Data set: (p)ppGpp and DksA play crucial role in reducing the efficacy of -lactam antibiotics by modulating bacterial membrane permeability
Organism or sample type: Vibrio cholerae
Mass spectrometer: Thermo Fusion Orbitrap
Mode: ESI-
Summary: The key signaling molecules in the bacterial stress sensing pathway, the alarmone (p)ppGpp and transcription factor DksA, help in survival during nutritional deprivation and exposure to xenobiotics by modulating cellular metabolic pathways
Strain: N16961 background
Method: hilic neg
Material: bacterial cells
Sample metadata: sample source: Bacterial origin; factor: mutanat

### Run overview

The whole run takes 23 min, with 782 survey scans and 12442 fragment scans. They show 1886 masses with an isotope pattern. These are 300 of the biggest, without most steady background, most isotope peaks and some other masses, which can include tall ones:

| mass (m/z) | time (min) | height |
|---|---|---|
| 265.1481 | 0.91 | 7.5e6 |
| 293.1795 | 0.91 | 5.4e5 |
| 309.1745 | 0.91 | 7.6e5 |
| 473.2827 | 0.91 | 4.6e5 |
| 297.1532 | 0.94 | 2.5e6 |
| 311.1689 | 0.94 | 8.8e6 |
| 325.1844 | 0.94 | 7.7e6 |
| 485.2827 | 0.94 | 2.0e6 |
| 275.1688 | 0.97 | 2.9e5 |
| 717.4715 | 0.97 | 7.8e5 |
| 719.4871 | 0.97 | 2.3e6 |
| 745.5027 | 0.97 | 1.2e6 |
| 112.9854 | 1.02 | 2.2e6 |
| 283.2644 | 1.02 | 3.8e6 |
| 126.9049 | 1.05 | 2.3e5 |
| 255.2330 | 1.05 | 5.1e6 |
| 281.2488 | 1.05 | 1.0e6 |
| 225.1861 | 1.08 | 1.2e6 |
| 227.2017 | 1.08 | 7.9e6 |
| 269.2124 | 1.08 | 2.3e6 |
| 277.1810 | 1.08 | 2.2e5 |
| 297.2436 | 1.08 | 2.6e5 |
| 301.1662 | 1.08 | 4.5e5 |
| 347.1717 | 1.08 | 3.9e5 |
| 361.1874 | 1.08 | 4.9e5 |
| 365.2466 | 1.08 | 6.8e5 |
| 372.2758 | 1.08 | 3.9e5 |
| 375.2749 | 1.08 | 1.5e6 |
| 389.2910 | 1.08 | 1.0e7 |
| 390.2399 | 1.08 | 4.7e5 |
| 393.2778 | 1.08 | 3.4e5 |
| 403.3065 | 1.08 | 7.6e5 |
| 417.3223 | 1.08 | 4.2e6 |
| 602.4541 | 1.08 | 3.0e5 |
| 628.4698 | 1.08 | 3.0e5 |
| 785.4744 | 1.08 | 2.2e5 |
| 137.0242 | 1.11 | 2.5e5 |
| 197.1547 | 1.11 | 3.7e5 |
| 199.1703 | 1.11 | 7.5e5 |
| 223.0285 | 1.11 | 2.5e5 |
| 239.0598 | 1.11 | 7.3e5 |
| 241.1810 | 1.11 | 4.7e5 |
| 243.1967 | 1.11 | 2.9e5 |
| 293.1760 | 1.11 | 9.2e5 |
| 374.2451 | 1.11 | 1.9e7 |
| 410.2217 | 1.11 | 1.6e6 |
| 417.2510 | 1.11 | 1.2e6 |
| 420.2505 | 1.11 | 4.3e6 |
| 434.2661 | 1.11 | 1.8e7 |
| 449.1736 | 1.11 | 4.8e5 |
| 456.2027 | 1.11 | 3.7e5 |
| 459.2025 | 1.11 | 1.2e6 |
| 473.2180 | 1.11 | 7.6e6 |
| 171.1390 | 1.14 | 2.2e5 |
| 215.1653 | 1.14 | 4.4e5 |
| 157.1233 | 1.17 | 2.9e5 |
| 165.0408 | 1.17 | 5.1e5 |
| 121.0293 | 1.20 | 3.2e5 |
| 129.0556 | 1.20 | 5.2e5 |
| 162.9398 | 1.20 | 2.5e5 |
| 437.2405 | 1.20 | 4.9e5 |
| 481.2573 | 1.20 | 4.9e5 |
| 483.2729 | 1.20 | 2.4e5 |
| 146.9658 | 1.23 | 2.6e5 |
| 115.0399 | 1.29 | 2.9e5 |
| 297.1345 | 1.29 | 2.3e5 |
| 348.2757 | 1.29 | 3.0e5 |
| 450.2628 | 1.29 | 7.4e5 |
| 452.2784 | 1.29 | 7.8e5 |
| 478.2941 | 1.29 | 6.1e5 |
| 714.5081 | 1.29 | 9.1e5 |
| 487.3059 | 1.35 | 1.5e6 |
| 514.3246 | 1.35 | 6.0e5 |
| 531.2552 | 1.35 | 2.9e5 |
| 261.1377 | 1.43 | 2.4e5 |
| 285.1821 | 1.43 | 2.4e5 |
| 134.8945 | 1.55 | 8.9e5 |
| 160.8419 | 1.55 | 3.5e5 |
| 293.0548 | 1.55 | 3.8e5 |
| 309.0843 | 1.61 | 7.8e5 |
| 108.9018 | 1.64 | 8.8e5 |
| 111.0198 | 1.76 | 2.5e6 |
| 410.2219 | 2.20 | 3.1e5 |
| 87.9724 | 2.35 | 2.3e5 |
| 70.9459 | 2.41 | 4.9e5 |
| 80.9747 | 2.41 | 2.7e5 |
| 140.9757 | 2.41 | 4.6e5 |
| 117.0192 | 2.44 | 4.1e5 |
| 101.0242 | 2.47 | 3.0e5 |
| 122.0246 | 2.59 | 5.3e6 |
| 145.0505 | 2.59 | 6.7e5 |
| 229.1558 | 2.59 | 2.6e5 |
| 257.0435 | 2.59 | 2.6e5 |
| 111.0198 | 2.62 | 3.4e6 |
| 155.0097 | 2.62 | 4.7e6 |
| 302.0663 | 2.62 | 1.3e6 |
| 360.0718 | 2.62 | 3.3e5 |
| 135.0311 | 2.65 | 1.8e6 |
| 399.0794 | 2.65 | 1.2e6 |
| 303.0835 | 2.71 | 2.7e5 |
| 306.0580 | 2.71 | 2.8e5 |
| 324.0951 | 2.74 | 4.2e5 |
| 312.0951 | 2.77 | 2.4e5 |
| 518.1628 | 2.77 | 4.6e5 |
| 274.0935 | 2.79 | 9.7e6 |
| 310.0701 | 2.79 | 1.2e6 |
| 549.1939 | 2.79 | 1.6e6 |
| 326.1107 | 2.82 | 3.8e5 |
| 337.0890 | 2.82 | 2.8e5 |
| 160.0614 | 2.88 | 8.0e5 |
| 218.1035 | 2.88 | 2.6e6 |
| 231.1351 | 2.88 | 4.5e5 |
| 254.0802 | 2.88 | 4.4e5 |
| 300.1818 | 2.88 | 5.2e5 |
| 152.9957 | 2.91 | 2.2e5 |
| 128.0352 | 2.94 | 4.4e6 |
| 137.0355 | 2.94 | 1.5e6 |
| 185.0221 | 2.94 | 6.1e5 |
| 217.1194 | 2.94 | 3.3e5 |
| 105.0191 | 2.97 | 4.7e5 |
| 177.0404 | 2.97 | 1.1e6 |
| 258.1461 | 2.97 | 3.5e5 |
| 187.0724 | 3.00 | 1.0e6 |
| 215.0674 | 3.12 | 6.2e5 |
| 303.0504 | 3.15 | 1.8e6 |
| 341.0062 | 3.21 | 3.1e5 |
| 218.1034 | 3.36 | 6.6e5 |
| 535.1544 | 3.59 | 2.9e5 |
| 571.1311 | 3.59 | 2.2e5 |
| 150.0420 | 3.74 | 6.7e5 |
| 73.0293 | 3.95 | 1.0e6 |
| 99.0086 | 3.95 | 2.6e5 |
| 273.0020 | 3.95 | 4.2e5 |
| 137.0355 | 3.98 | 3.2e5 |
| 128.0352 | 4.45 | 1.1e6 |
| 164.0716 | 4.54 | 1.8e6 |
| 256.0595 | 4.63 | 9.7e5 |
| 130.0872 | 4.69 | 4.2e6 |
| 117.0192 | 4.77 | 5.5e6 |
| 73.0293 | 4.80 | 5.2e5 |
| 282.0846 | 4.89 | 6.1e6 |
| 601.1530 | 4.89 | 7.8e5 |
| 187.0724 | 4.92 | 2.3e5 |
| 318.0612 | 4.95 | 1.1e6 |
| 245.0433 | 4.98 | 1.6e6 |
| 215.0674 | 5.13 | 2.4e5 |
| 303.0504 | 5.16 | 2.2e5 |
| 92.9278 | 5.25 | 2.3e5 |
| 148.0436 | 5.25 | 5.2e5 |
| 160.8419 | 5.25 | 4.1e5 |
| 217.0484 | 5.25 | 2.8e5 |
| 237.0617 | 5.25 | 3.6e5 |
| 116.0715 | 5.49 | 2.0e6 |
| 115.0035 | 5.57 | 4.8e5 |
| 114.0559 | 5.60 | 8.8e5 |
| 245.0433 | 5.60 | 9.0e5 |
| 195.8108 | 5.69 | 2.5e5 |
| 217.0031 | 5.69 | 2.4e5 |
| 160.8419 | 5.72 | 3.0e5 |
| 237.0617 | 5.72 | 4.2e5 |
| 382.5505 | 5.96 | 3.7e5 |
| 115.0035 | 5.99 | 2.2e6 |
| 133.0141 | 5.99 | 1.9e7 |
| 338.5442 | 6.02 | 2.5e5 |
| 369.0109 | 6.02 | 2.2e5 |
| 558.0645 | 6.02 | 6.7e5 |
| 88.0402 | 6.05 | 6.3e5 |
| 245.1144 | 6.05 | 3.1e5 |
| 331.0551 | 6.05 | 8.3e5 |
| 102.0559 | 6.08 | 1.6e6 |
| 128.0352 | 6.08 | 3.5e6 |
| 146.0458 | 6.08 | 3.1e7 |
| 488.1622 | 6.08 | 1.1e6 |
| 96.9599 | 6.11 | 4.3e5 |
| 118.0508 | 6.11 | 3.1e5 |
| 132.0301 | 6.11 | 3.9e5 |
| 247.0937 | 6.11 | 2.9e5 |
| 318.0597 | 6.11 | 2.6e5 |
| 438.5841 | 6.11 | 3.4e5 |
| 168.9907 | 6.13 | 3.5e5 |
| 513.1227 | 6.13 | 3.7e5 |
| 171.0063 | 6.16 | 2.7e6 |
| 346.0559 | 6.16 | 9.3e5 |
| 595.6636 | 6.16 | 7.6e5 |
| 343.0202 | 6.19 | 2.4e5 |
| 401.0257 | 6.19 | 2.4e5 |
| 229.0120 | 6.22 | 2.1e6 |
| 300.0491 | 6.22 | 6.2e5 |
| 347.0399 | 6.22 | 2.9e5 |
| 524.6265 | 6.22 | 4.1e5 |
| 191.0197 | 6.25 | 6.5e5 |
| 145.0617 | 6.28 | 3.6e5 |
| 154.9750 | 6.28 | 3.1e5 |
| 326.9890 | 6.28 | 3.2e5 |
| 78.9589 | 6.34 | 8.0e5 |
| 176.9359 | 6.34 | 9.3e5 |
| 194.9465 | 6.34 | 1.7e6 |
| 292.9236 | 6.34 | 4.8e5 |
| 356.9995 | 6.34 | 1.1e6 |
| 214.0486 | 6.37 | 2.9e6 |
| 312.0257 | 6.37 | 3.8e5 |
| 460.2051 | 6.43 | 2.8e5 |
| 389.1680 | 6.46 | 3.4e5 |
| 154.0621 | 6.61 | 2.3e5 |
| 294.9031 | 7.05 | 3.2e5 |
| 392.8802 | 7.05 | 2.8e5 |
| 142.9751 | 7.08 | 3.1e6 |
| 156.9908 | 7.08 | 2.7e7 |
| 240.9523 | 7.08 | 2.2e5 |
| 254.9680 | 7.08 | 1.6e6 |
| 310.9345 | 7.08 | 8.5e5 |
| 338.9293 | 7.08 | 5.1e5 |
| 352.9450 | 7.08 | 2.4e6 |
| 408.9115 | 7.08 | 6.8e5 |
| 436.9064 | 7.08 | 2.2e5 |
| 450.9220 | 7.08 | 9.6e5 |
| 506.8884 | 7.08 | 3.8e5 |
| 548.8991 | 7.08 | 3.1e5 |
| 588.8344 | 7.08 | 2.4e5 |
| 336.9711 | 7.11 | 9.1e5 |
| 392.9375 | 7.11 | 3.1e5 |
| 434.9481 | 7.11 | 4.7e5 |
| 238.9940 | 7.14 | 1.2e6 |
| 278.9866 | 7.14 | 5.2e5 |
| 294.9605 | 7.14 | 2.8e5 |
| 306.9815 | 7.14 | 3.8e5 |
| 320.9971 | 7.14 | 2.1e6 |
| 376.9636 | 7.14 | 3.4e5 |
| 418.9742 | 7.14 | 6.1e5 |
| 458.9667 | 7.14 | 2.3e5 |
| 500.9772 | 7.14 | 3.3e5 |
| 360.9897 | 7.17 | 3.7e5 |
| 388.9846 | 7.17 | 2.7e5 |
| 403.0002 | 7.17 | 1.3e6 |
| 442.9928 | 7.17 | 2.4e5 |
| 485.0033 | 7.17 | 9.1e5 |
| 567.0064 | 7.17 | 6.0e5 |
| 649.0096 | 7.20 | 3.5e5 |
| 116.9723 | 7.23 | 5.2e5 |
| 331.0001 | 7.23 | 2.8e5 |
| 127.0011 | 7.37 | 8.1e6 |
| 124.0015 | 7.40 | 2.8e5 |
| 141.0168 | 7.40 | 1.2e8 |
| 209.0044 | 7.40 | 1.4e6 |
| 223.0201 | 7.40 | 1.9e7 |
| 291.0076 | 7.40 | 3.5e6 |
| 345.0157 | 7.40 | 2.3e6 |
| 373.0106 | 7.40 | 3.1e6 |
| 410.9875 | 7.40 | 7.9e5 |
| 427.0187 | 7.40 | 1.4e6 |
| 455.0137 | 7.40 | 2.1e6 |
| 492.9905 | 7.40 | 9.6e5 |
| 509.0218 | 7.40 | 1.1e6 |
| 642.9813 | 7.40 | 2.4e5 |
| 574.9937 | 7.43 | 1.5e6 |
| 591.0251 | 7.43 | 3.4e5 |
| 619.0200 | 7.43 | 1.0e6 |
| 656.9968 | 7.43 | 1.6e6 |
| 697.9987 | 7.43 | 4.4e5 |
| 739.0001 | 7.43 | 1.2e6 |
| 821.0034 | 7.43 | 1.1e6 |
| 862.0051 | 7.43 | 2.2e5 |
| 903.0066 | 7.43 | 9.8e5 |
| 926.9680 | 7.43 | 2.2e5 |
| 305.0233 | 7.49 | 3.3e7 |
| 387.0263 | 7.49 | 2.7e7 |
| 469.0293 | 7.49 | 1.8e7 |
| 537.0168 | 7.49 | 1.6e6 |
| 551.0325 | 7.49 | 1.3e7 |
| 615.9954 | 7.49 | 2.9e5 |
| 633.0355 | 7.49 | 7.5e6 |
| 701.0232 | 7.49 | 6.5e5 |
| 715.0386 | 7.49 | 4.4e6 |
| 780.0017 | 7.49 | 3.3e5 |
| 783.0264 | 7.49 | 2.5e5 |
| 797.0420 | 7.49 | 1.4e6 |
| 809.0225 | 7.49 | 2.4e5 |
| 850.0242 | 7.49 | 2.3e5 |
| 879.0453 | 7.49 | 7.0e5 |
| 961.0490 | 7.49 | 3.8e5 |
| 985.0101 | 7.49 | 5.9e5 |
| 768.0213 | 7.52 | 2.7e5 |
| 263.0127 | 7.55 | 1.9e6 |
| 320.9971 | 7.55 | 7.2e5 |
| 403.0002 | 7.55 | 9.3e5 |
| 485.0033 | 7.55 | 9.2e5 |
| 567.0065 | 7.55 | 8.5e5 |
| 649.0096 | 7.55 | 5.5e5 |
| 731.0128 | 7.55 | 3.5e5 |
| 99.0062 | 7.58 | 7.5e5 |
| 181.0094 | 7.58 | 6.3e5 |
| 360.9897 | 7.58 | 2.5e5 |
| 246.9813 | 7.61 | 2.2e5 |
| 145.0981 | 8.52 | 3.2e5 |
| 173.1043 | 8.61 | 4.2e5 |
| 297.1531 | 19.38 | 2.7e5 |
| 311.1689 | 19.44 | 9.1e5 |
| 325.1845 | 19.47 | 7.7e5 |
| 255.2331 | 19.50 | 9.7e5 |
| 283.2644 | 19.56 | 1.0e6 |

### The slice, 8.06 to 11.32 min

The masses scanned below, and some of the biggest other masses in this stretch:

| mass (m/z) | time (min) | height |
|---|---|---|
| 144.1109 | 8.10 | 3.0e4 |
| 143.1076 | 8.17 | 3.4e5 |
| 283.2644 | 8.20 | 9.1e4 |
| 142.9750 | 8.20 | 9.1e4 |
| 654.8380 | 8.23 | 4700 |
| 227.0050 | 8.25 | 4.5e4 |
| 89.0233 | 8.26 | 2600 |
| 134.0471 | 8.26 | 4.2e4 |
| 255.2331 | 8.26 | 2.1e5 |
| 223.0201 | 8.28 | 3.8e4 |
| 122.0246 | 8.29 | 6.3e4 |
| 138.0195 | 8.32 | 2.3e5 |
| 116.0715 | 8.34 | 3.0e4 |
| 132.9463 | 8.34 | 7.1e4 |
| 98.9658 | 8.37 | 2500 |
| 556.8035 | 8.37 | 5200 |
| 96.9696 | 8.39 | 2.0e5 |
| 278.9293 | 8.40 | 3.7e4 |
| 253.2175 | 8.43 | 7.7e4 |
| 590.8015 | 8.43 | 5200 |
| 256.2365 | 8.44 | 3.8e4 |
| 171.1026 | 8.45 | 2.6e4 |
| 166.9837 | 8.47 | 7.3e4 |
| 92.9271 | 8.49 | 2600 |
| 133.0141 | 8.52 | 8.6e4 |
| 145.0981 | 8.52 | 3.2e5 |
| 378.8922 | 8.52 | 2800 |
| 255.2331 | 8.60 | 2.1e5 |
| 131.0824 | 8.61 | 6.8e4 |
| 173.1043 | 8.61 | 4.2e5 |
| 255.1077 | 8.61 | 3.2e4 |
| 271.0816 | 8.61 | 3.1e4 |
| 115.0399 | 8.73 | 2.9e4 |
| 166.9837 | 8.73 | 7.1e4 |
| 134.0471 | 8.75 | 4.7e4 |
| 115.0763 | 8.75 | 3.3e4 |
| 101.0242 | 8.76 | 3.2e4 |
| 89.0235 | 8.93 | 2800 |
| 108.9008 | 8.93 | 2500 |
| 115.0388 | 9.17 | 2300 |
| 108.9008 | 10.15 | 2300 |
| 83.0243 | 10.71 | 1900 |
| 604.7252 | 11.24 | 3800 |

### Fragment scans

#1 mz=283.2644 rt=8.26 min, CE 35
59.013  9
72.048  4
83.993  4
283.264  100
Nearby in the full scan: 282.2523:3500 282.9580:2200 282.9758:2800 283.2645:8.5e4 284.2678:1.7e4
Ion C18H35O2-, likely [M-H]- of C18H36O2; structure open.
Peaks:
  59.013 C2H3O2-
  283.264 C18H35O2- precursor
Candidates for C18H36O2 [M-H]-, with the chance of each:
  Palmityl acetate, CCCCCCCCCCCCCCCCOC(C)=O: 25%
  none of these: 75%

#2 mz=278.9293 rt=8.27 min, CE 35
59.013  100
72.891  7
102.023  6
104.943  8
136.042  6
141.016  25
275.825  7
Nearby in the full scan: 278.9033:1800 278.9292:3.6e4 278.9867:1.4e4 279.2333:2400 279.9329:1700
Probably not a sample metabolite as such: salt cluster ion, C4H6O8ClNaK-. A better scan would help confirm this.

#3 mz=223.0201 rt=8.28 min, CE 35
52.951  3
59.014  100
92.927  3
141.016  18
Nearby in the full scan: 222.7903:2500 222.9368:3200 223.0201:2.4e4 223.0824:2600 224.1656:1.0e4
Probably not a sample metabolite as such: salt cluster ion, C6H9O6Na2-.

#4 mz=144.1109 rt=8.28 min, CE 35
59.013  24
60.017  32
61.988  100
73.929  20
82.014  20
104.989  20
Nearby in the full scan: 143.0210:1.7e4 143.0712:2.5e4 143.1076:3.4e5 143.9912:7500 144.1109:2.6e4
Tentative composition C8H15O2-. What was isolated is the M+1 isotope of that ion.

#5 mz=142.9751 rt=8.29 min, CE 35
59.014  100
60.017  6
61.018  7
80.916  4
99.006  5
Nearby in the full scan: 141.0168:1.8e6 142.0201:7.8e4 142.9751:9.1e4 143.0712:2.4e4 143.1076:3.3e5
Tentative composition C2H4ClO5-. This ion alone may not settle the call. The spectrum may be mixed.

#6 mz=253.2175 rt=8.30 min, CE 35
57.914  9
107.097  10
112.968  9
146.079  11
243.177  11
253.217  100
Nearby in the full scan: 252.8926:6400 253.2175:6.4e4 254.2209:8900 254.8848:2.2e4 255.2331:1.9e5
Tentative composition C16H29O2-.

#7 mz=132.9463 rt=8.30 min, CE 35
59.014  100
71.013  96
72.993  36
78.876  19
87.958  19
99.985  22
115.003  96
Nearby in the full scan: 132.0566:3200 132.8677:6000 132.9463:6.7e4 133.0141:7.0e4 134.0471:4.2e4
No confident match or formula. The spectrum may be mixed.

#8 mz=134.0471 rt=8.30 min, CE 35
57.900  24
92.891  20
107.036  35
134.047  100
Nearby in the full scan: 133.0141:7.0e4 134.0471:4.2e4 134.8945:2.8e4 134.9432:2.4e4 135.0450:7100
Composition C5H4N5-; not identified further.

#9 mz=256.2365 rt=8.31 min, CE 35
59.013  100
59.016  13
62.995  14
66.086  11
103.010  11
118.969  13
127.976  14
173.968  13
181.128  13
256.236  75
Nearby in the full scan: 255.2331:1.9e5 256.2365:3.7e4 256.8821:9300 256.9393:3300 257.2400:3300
Composition C16H31O2-; not identified further. What was isolated is the M+1 isotope of that ion.

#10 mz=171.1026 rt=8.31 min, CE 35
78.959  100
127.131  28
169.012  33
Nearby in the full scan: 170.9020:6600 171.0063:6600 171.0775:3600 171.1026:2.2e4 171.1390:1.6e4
Tentative composition C9H15O3-. Much of the strong signal is not assigned to this ion. The spectrum may be mixed.

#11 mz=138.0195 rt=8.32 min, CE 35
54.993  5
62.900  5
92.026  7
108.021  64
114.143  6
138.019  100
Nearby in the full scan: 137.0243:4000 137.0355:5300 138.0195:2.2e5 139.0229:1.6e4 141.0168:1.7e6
Ion C6H4NO3-, likely [M-H]- of C6H5NO3; structure open.

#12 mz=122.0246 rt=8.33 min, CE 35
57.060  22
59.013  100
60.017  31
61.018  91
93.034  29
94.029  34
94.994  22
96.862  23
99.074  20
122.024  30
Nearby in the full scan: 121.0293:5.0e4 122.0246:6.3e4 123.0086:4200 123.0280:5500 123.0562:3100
Ion C6H4NO2-, likely [M-H]- of C6H5NO2; structure open.

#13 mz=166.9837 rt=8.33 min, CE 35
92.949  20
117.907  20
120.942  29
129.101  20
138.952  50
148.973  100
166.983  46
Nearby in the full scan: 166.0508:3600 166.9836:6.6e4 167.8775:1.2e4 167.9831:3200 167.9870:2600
Reads as inorganic or metal-containing ion. A better scan would help confirm this.

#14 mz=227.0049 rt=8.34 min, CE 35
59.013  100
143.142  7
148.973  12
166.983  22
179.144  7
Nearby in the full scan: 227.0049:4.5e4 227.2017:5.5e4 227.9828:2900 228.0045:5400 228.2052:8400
Tentative formulas, best first: C6H11O5S2- 0.11. The spectrum may be mixed.

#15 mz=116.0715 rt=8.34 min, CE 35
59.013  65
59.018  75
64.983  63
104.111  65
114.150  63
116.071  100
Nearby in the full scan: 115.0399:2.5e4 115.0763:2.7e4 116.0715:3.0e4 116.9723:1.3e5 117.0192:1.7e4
Composition C5H10NO2-; not identified further. A better scan would help confirm this. Much of the strong signal is not assigned to this ion.

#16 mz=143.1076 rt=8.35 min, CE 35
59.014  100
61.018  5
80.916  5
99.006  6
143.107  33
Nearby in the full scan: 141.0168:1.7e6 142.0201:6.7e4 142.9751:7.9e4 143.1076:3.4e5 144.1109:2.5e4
Ion C8H15O2-, likely [M-H]- of C8H16O2; structure open. A better scan would help confirm this.
Peaks:
  59.014 C2H3O2- (loss of C6H12)
  143.107 C8H15O2- precursor
Candidates for C8H16O2 [M-H]-, with the chance of each:
  Hexyl acetate, CCCCCCOC(C)=O: 22%
  none of these: 78%

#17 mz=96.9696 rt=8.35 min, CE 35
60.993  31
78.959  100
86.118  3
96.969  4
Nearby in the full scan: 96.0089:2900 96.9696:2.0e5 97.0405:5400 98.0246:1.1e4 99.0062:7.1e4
Ion CH2ClO3-, likely [M-H]- of CH3ClO3; structure open. A better scan would help confirm this.
Peaks:
  60.993 CHO3- (loss of HCl)
  78.959 CClO2- (loss of H2O)
  96.969 CH2ClO3- precursor
Candidates, with the chance of each:
  chloromethanetriol, OC(O)(O)Cl as [M-H]-: 32%
  Carbonic acid, O=C(O)O as [M+Cl]-: 6%
  none of these: 62%

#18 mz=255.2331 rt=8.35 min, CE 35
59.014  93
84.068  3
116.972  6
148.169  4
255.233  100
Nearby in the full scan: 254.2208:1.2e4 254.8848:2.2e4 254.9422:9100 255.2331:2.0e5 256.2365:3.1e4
Ion C16H31O2-, likely [M-H]- of C16H32O2; structure open.
Peaks:
  59.014 C2H3O2-
  255.233 C16H31O2- precursor
Candidates for C16H32O2 [M-H]-, with the chance of each:
  tetradecan-2-yl acetate, CCCCCCCCCCCCC(C)OC(C)=O: 9%
  Tetradecyl acetate, CCCCCCCCCCCCCCOC(C)=O: 6%
  tetradecan-6-yl acetate, CCCCCCCCC(CCCCC)OC(C)=O: 5%
  tetradecan-7-yl acetate, CCCCCCCC(CCCCCC)OC(C)=O: 5%
  none of these: 75%

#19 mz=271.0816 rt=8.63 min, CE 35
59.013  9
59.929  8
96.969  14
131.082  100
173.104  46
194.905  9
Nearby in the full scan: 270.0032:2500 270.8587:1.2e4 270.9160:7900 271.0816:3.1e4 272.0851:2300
Tentative formulas, best first: C6H16N4O6P- 0.50. If right, neutral C6H17N4O6P, [M-H]-. If C6H16N4O6P-: assigned product ions: 173.104 C6H13N4O2-, 131.082 C5H11N2O2-, 96.969 H2O4P-, 59.013 C2H3O2-. Losses from the precursor: H3PO4 to 173.104.

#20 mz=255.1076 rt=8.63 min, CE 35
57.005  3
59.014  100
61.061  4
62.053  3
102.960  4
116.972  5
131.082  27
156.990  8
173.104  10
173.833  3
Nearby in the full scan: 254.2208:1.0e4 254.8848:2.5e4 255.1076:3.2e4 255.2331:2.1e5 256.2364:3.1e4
Unassigned. The spectrum may be mixed.

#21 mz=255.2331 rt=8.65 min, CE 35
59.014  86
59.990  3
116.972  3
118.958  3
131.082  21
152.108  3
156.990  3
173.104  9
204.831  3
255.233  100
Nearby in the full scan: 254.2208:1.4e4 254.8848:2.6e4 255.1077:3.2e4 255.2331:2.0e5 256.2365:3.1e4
Ion C16H31O2-, likely [M-H]- of C16H32O2; structure open. A better scan would help confirm this.
Peaks:
  59.014 C2H3O2-
  255.233 C16H31O2- precursor
Candidates for C16H32O2 [M-H]-, with the chance of each:
  Tetradecyl acetate, CCCCCCCCCCCCCCOC(C)=O: 14%
  tetradecan-2-yl acetate, CCCCCCCCCCCCC(C)OC(C)=O: 4%
  tetradecan-6-yl acetate, CCCCCCCCC(CCCCC)OC(C)=O: 3%
  tetradecan-7-yl acetate, CCCCCCCC(CCCCCC)OC(C)=O: 3%
  none of these: 76%

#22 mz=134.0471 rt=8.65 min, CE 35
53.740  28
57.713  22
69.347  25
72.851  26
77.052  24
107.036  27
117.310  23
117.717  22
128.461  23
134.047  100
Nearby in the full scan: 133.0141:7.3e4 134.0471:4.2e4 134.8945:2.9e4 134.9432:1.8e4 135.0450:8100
Composition C5H4N5-; not identified further. A better scan would help confirm this. Much of the strong signal is not assigned to this ion.

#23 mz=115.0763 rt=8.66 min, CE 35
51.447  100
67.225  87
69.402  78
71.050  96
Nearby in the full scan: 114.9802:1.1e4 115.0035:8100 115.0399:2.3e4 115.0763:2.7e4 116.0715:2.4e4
Composition C6H11O2-; not identified further. A better scan would help confirm this. Much of the strong signal is not assigned to this ion. The spectrum may be mixed.

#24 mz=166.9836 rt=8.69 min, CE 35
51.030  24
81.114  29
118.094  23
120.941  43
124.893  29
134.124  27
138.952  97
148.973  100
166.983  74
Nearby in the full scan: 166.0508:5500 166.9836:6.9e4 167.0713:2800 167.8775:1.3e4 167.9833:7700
Losses from the precursor: H2O to 148.973, C2H4 to 138.952, C2H6O to 120.941.

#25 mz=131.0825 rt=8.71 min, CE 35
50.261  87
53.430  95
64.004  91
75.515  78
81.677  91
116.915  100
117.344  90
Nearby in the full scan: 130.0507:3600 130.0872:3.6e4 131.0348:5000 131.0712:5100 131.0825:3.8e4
Composition C5H11N2O2-; not identified further. Possibly formed in the source. Much of the strong signal is not assigned to this ion.

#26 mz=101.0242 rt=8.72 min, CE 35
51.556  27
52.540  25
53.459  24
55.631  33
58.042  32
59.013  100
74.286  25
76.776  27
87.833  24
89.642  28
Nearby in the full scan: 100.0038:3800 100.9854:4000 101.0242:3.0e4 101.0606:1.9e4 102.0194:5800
Composition C4H5O3-; not identified further. A better scan would help confirm this. Much of the strong signal is not assigned to this ion.

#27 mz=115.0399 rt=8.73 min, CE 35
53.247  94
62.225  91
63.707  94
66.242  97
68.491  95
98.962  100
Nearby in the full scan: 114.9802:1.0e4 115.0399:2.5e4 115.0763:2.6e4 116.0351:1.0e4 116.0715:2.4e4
Tentative composition C5H7O3-. A better scan would help confirm this. Much of the strong signal is not assigned to this ion. The spectrum may be mixed.

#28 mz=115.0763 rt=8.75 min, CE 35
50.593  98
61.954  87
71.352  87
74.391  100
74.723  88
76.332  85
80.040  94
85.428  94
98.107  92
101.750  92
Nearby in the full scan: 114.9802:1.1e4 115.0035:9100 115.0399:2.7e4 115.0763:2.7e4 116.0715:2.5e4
Tentative composition C6H11O2-. A better scan would help confirm this. Much of the strong signal is not assigned to this ion. The spectrum may be mixed.

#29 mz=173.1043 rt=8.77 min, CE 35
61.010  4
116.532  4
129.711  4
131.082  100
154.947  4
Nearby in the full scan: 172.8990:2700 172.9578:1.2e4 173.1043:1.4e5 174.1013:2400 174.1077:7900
Ion C6H13N4O2-, likely [M-H]- of C6H14N4O2; structure open. A better scan would help confirm this.
Peaks:
  131.082 C5H11N2O2- (loss of CH2N2)
Candidates for C6H14N4O2 [M-H]-, with the chance of each:
  Arginine, NC(N)=NCCCC(N)C(=O)O: 29%
  none of these: 71%

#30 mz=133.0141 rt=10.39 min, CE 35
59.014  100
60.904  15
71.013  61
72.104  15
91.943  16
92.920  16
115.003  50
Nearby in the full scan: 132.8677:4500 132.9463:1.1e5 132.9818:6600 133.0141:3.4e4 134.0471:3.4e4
Composition C4H5O5-; not identified further.
Peaks:
  59.014 C2H3O2- (loss of C2H2O3)
  71.013 C3H3O2- (loss of CH2O3)
  115.003 C4H3O4- (loss of H2O)

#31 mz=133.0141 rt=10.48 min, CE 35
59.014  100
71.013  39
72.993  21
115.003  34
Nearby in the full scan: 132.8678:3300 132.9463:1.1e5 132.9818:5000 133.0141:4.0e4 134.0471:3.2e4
Composition C4H5O5-; not identified further.
Peaks:
  59.014 C2H3O2- (loss of C2H2O3)
  71.013 C3H3O2- (loss of CH2O3)
  72.993 C2HO3- (loss of C2H4O2)
  115.003 C4H3O4- (loss of H2O)

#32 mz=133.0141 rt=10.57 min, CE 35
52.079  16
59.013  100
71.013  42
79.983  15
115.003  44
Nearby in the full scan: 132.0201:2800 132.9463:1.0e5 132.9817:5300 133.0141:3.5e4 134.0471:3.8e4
Composition C4H5O5-; not identified further.
Peaks:
  59.013 C2H3O2- (loss of C2H2O3)
  71.013 C3H3O2- (loss of CH2O3)
  115.003 C4H3O4- (loss of H2O)

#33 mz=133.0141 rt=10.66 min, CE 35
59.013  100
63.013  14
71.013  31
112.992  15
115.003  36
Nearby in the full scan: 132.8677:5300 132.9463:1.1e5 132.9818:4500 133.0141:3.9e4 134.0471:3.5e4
Composition C4H5O5-; not identified further.
Peaks:
  59.013 C2H3O2- (loss of C2H2O3)
  71.013 C3H3O2- (loss of CH2O3)
  115.003 C4H3O4- (loss of H2O)

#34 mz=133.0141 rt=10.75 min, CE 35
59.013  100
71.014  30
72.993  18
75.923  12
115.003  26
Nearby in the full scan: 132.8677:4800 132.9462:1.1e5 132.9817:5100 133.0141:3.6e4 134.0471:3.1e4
Composition C4H5O5-; not identified further.
Peaks:
  59.013 C2H3O2- (loss of C2H2O3)
  71.014 C3H3O2- (loss of CH2O3)
  72.993 C2HO3- (loss of C2H4O2)
  115.003 C4H3O4- (loss of H2O)

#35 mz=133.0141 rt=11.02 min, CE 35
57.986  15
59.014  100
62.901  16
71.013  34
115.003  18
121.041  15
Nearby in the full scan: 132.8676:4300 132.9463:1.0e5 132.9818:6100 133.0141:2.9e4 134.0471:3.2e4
Composition C4H5O5-; not identified further.
Peaks:
  59.014 C2H3O2- (loss of C2H2O3)
  71.013 C3H3O2- (loss of CH2O3)
  115.003 C4H3O4- (loss of H2O)

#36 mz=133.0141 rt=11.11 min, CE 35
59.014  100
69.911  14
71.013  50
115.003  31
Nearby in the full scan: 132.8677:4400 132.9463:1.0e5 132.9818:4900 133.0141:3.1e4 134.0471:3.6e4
Composition C4H5O5-; not identified further.
Peaks:
  59.014 C2H3O2- (loss of C2H2O3)
  71.013 C3H3O2- (loss of CH2O3)
  115.003 C4H3O4- (loss of H2O)

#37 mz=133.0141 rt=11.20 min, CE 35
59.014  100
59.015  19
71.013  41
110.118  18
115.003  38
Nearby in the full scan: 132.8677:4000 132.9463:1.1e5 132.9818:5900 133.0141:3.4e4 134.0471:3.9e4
Composition C4H5O5-; not identified further.
Peaks:
  59.014 C2H3O2- (loss of C2H2O3)
  71.013 C3H3O2- (loss of CH2O3)
  115.003 C4H3O4- (loss of H2O)

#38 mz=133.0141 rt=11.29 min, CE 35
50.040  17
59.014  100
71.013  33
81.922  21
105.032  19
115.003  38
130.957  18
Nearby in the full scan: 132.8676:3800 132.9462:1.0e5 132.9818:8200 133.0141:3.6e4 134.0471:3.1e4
Composition C4H5O5-; not identified further.
Peaks:
  59.014 C2H3O2- (loss of C2H2O3)
  71.013 C3H3O2- (loss of CH2O3)
  115.003 C4H3O4- (loss of H2O)

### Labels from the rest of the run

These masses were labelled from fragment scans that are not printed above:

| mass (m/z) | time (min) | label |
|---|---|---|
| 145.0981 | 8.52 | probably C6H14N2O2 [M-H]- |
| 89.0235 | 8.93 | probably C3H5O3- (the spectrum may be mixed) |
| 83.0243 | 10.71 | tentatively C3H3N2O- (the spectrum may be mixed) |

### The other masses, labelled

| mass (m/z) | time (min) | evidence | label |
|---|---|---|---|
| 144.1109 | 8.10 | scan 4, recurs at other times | perhaps an isotope peak of C8H15O2- (perhaps background, or a peak's tail) |
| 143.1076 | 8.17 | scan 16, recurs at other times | probably C8H16O2 [M-H]- (perhaps background, or a peak's tail) |
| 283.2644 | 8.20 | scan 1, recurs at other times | probably C18H36O2 [M-H]- (perhaps background, or a peak's tail) |
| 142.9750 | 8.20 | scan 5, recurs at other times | tentatively C2H4ClO5- (the spectrum may be mixed) (perhaps background, or a peak's tail) |
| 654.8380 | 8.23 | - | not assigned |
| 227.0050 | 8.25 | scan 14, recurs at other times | not assigned (perhaps background, or a peak's tail) |
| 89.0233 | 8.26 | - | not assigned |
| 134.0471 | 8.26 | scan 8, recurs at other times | probably C5H4N5- (perhaps background, or a peak's tail) |
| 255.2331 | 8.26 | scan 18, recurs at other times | probably C16H32O2 [M-H]- (perhaps background, or a peak's tail) |
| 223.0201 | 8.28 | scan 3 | probably a salt cluster ion |
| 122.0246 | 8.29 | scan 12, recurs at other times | probably C6H5NO2 [M-H]- (perhaps background, or a peak's tail) |
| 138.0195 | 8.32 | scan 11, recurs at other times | probably C6H5NO3 [M-H]- (perhaps background, or a peak's tail) |
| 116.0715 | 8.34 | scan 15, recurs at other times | probably C5H10NO2- (the spectrum may be mixed) (perhaps background, or a peak's tail) |
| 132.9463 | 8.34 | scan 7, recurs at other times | not assigned (perhaps background, or a peak's tail) |
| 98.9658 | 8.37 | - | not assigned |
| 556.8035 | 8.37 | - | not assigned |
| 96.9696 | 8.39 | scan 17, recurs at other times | probably CH3ClO3 [M-H]- (perhaps background, or a peak's tail) |
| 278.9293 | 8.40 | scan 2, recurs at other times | probably a salt cluster ion (perhaps background, or a peak's tail) |
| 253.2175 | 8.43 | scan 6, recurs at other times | tentatively C16H29O2- (perhaps background, or a peak's tail) |
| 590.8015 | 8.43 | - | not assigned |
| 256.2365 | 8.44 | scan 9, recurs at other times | perhaps an isotope peak of C16H31O2- (perhaps background, or a peak's tail) |
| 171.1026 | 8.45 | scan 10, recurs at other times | tentatively C9H15O3- (the spectrum may be mixed) (perhaps background, or a peak's tail) |
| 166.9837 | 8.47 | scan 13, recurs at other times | probably an inorganic or metal-containing ion (perhaps background, or a peak's tail) |
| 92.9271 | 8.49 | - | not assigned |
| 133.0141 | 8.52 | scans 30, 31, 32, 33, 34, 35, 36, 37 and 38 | C4H5O5- |
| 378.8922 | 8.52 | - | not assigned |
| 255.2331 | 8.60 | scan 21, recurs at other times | probably C16H32O2 [M-H]- (perhaps background, or a peak's tail) |
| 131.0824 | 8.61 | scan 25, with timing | C5H11N2O2-, probably an in-source fragment of the molecule that gives 173.1043 (C6H14N4O2) |
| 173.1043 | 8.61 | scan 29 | probably C6H14N4O2 [M-H]- |
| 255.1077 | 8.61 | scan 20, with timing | probably [M-H+CH3COONa]- of the molecule that gives 173.1043 (C6H14N4O2) |
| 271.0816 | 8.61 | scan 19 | not assigned |
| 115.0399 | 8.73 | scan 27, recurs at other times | tentatively C5H7O3- (the spectrum may be mixed) (perhaps background, or a peak's tail) |
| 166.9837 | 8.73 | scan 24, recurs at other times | not assigned (perhaps background, or a peak's tail) |
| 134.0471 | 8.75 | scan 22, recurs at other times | probably C5H4N5- (the spectrum may be mixed) (perhaps background, or a peak's tail) |
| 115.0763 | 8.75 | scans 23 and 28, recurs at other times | probably C6H11O2- (the spectrum may be mixed) (perhaps background, or a peak's tail) |
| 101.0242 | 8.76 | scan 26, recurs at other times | probably C4H5O3- (the spectrum may be mixed) (perhaps background, or a peak's tail) |
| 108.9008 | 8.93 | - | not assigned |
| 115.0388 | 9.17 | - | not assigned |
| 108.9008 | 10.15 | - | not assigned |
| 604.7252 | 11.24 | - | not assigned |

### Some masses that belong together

- At 8.61 min, 3 masses probably come from one molecule, C6H14N4O2: 173.1043 [M-H]-, 255.1077 [M-H+CH3COONa]- and 131.0824 fragment.